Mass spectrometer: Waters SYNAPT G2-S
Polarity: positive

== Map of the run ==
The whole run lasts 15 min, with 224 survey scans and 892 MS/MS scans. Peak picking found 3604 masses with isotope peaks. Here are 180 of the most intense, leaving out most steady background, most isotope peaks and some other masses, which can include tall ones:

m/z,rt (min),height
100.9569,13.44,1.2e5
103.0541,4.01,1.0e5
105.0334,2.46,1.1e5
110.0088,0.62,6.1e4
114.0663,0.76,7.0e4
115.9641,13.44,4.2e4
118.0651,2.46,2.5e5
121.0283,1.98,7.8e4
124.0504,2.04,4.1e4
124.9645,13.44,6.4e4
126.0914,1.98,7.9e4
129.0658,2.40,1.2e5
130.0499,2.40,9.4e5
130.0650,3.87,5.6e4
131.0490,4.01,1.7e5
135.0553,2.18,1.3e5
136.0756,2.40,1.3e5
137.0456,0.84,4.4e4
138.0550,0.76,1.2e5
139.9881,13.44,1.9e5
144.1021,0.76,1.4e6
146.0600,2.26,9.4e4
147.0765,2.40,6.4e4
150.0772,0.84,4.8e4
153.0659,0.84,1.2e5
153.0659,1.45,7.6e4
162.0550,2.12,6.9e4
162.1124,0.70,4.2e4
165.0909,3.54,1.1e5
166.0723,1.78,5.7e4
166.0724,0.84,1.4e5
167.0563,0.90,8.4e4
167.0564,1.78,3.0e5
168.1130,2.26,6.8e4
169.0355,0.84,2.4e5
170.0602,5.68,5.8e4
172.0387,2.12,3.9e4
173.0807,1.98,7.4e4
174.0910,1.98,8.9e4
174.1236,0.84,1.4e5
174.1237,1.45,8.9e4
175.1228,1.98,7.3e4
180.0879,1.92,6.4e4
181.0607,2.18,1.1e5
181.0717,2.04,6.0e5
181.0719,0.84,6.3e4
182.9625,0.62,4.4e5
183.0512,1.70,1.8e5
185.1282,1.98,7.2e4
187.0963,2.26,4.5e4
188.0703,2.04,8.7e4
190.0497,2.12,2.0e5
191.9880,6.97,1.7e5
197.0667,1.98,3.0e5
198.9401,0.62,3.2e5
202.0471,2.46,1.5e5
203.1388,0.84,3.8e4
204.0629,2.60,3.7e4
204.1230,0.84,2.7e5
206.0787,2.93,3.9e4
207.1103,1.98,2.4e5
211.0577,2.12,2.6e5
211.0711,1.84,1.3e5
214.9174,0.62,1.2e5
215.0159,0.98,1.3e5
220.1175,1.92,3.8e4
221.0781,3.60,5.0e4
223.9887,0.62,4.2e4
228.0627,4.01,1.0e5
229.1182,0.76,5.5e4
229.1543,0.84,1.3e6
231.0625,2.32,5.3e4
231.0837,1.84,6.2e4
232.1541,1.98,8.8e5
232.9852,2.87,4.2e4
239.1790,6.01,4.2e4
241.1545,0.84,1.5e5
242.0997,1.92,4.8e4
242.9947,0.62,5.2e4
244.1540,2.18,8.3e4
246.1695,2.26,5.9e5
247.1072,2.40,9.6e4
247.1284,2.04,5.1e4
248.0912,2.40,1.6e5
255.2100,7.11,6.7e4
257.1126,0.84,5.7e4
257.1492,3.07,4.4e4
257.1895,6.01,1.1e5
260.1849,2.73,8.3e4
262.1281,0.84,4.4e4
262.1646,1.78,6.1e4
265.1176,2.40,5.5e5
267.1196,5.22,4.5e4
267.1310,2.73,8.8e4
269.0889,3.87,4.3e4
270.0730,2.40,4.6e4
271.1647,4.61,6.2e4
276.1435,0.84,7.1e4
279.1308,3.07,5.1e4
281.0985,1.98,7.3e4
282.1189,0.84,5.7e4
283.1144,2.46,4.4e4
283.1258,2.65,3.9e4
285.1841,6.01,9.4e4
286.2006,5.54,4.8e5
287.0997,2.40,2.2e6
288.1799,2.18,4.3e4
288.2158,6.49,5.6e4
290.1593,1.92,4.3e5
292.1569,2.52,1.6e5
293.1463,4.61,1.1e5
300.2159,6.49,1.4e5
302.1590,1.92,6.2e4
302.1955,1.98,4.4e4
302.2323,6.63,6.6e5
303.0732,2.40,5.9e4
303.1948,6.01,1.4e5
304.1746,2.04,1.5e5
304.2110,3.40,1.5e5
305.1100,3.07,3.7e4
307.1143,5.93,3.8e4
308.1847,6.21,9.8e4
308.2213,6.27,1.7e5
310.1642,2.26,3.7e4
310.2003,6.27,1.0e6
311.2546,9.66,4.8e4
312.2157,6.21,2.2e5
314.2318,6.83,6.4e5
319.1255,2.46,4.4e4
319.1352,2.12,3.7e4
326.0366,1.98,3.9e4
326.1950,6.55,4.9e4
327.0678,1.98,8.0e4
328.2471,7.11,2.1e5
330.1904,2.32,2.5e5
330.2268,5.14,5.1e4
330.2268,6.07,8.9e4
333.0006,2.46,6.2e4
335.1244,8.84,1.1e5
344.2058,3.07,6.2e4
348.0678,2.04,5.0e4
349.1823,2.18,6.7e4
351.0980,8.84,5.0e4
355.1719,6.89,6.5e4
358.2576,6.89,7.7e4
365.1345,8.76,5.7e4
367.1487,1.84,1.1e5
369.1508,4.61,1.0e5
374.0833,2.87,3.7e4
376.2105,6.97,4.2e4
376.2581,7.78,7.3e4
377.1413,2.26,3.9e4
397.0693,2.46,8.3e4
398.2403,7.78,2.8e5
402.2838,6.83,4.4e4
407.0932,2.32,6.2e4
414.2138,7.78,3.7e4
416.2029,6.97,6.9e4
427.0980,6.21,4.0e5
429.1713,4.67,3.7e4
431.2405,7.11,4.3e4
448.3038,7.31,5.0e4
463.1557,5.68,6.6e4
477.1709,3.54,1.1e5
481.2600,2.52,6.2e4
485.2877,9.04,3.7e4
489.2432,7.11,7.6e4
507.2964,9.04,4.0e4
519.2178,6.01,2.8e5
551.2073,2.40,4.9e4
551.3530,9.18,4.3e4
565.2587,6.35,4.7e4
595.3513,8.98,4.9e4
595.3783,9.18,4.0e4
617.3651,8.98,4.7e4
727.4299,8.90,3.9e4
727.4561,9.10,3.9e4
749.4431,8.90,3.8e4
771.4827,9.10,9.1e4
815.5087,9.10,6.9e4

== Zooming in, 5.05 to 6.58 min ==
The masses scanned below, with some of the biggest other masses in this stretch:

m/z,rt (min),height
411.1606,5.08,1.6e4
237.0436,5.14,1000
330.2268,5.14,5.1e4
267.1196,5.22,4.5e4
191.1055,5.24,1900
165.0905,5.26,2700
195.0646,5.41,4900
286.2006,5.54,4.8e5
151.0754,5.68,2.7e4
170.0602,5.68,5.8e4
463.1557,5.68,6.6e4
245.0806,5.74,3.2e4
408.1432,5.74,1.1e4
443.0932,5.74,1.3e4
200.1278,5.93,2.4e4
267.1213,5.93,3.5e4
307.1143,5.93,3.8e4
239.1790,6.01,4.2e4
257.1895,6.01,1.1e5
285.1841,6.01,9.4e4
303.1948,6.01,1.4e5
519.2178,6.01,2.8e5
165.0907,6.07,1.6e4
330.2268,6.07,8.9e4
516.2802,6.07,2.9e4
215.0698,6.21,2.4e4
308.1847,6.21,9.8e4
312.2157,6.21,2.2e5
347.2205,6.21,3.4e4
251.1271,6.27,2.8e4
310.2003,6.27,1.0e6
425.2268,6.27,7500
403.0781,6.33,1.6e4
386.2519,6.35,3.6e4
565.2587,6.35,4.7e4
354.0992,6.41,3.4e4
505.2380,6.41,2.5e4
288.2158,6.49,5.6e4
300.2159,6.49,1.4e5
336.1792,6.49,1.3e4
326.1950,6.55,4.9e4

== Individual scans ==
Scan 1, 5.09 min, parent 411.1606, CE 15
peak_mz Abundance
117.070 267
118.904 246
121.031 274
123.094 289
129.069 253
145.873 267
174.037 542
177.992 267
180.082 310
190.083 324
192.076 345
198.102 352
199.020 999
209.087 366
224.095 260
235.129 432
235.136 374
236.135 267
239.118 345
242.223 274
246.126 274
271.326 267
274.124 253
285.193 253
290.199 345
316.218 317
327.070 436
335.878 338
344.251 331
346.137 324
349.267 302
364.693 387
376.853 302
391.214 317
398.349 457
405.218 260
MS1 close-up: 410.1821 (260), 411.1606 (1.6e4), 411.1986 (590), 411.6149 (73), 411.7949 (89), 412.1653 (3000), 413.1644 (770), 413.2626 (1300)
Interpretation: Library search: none. No confident formula. Mass differences fit C6H8O6 to 235.129. Small ions: 117.070 C9H9+.

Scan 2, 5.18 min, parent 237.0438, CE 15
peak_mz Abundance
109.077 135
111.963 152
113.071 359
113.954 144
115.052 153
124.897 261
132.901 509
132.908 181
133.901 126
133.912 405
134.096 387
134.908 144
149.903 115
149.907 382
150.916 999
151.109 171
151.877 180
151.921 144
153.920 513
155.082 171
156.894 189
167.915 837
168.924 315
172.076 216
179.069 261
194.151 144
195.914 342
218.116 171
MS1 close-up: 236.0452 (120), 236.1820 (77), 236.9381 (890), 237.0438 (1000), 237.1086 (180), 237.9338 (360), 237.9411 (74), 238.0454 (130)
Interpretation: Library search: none. No confident formula. Small ions: 109.077 C6H9N2+. The spectrum may be mixed.

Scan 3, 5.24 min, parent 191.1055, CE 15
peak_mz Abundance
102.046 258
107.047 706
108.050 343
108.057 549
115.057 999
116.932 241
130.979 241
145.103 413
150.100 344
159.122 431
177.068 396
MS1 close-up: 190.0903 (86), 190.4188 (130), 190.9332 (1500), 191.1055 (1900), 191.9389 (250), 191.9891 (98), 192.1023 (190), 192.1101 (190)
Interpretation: Composition C12H15O2+; not identified further. A better scan would help confirm this. Much of the strong signal is not assigned to this ion. The spectrum may be mixed.

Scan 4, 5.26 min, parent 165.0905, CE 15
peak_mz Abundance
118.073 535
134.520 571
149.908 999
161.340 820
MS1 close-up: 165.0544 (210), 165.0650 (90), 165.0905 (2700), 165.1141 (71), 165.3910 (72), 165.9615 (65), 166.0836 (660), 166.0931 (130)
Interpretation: Best ion formula, uncertain: C10H13O2+. A better scan would help confirm this. Much of the strong signal is not assigned to this ion.

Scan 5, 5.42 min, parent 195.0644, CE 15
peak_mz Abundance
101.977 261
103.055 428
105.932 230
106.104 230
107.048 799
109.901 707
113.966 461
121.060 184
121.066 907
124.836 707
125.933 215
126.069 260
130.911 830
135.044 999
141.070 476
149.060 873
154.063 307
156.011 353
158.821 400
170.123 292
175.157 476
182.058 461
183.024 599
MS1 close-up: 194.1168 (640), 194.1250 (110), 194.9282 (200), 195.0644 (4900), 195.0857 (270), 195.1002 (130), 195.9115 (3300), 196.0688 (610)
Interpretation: Best ion formula, uncertain: C10H11O4+. Much of the strong signal is not assigned to this ion.

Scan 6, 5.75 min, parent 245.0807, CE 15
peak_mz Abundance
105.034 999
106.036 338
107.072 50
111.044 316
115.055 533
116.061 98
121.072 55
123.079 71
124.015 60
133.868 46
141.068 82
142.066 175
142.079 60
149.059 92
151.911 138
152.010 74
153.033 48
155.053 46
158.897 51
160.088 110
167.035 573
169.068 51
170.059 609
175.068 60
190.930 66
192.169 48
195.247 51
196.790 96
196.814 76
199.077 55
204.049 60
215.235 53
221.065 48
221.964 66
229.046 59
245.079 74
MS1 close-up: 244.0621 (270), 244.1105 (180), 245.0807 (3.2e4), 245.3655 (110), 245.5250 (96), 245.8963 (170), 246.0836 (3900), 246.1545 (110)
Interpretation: Composition C14H13O4+; not identified further. Estimated probability 0.97.
Peak assignments: 105.034: C7H5O+ | 111.044: C6H7O2+ | 115.055: C9H7+ | 149.059: C9H9O2+ (loss of C5H4O2) | 167.035: C8H7O4+ (loss of C6H6) | 245.079: C14H13O4+ precursor

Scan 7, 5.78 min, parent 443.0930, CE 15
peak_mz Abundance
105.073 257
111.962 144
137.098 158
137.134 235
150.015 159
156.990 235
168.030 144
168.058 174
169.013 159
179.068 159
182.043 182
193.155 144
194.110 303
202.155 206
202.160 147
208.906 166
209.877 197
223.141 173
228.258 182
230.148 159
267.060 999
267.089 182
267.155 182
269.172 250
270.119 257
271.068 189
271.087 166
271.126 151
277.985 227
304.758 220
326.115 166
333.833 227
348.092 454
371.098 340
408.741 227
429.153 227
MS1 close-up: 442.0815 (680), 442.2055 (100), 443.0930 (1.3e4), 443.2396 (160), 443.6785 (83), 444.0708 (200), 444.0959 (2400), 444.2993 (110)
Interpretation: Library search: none. No confident formula. Mass differences fit C6H8O6 to 267.060. Small ions: 137.134 C10H17+.

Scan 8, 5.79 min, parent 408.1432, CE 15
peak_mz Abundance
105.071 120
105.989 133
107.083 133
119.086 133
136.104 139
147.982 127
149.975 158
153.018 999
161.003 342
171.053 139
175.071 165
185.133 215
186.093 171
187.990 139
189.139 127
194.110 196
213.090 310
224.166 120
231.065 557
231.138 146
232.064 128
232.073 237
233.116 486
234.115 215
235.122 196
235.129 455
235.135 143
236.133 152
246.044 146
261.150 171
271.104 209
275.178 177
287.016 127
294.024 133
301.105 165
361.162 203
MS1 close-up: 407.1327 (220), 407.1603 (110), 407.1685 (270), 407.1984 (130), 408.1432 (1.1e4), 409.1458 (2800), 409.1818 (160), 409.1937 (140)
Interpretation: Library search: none. No confident formula. Small ions: 119.086 C9H11+.

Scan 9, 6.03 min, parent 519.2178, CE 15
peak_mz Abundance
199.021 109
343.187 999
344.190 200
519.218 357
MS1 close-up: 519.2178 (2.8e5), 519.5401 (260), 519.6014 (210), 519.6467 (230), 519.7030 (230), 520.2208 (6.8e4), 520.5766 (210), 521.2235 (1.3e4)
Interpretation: C25H36NaO10+; most likely C25H36O10 as [M+Na]+. No structure assigned. Estimated probability 0.93.
Peak assignments: 199.021: C6H8NaO6+ | 343.187: C19H28NaO4+ | 519.218: C25H36NaO10+ precursor

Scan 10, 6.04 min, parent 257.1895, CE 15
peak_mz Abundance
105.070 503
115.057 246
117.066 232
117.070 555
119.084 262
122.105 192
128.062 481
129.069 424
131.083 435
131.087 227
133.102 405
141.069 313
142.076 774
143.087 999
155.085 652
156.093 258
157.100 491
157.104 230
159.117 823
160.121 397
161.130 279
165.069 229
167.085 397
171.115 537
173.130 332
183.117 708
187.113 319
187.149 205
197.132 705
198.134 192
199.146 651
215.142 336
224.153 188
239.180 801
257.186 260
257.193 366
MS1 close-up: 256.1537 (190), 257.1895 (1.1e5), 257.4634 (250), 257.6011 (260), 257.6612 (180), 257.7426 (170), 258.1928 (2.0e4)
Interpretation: Composition C18H25O+; not identified further. Estimated probability 1.00.
Peak assignments: 105.070: C8H9+ | 117.070: C9H9+ | 119.084: C9H11+ | 129.069: C10H9+ | 133.102: C10H13+ | 141.069: C11H9+ | 143.087: C11H11+ | 155.085: C12H11+ | 159.117: C12H15+ (loss of C6H10O) | 171.115: C13H15+ (loss of C5H10O) | 183.117: C14H15+ (loss of C4H10O) | 187.113: C13H15O+ (loss of C5H10) | 187.149: C14H19+ (loss of C4H6O) | 197.132: C15H17+ (loss of C3H8O) | 215.142: C15H19O+ (loss of C3H6) | 239.180: C18H23+ (loss of H2O)

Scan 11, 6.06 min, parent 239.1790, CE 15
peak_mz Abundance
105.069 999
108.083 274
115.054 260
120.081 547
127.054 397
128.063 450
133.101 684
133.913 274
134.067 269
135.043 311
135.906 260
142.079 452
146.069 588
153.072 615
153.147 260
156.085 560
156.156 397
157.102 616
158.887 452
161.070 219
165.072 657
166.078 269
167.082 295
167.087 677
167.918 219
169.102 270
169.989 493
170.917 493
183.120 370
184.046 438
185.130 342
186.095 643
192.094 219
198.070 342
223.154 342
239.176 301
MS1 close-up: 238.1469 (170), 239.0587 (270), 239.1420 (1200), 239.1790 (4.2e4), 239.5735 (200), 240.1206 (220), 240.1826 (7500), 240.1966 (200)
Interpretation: Appears at about the same time as scan 10, whose fragments include this mass, so it may be a piece formed before the scan. Without that clue: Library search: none. Formula candidates: C18H23+, score 0.68. Under C18H23+: fragments: 169.102 C13H13+, 167.087 C13H11+, 157.102 C12H13+, 133.101 C10H13+, 127.054 C10H7+, 115.054 C9H7+, 105.069 C8H9+.

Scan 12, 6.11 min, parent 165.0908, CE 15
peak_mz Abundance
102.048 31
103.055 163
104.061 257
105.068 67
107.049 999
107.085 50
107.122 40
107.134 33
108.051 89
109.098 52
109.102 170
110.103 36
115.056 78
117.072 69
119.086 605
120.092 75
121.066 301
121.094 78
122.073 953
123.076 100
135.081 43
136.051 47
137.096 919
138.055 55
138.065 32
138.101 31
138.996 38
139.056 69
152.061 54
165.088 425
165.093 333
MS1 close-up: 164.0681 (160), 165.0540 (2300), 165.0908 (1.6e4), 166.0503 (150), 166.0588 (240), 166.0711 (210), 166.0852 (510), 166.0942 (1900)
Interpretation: Composition C10H13O2+; not identified further. Estimated probability 1.00.
Peak assignments: 103.055: C8H7+ (loss of C2H6O2) | 107.049: C7H7O+ (loss of C3H6O) | 107.085: C8H11+ (loss of C2H2O2) | 109.102: C8H13+ (loss of C2O2) | 119.086: C9H11+ (loss of CH2O2) | 121.066: C8H9O+ (loss of C2H4O) | 135.081: C9H11O+ (loss of CH2O) | 137.096: C9H13O+ (loss of CO) | 165.093: C10H13O2+ precursor

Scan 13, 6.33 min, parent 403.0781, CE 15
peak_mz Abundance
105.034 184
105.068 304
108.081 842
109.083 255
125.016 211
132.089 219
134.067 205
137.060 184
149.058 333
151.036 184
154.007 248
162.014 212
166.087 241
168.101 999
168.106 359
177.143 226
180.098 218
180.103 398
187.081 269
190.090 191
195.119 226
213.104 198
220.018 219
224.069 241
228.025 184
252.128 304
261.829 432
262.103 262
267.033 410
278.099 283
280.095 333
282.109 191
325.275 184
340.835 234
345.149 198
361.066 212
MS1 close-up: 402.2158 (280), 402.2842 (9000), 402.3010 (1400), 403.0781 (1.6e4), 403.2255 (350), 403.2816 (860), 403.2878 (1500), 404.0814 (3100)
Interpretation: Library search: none. No confident formula. Mass differences fit C2H2O to 361.066. Small ions: 108.081 C7H10N+.

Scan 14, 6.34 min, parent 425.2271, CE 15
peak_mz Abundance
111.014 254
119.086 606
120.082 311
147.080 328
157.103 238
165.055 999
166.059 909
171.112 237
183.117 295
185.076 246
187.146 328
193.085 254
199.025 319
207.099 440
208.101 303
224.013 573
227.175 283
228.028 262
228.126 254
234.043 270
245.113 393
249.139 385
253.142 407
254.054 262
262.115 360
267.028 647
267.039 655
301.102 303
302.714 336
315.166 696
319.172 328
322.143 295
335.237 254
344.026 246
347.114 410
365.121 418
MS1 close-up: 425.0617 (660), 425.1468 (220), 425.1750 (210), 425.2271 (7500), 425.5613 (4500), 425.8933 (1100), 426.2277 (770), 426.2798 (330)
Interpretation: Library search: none. No confident formula. Small ions: 120.082 C8H10N+, 119.086 C9H11+. Commonly read as 120.082 (phenylalanine immonium), though other structures fit. The spectrum may be mixed.

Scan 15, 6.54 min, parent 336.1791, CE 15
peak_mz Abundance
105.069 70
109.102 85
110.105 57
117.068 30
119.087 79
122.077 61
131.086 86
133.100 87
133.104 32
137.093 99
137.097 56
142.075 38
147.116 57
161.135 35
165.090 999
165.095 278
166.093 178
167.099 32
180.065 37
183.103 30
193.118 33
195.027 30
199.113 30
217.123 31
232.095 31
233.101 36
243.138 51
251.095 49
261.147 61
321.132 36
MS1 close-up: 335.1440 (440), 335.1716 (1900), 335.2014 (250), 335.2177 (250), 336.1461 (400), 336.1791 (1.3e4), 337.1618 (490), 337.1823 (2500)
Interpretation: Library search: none. No confident formula. Small ions: 137.097 C9H13O+, 131.086 C10H11+, 119.087 C9H11+, 109.102 C8H13+.

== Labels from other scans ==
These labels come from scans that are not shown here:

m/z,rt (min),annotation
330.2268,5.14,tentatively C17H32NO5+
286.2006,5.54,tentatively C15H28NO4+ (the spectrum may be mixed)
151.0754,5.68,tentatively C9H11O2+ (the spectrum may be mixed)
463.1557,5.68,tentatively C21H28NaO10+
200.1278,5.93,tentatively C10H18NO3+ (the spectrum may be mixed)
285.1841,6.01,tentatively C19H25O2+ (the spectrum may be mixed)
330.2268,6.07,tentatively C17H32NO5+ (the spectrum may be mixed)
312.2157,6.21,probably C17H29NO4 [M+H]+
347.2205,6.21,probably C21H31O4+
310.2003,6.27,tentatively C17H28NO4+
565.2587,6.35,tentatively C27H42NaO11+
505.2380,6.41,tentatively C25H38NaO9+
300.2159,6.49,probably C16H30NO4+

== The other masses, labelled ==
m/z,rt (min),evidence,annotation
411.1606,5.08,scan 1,unknown
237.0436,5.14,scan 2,unknown
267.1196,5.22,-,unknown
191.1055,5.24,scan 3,probably C12H15O2+ (the spectrum may be mixed)
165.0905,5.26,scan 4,tentatively C10H13O2+ (the spectrum may be mixed)
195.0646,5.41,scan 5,tentatively C10H11O4+ (the spectrum may be mixed)
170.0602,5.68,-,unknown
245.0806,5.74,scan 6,C14H13O4+
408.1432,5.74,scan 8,unknown
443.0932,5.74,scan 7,unknown
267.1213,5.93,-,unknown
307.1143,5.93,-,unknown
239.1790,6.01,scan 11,unknown
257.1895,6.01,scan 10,C18H25O+
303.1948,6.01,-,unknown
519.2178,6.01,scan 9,probably C25H36O10 [M+Na]+
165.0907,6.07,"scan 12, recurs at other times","C10H13O2+ (perhaps background, or a peak's tail)"
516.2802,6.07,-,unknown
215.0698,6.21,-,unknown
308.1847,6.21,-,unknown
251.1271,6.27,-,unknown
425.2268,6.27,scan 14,unknown
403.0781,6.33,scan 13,unknown
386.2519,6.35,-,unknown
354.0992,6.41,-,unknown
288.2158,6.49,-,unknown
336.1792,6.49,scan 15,unknown
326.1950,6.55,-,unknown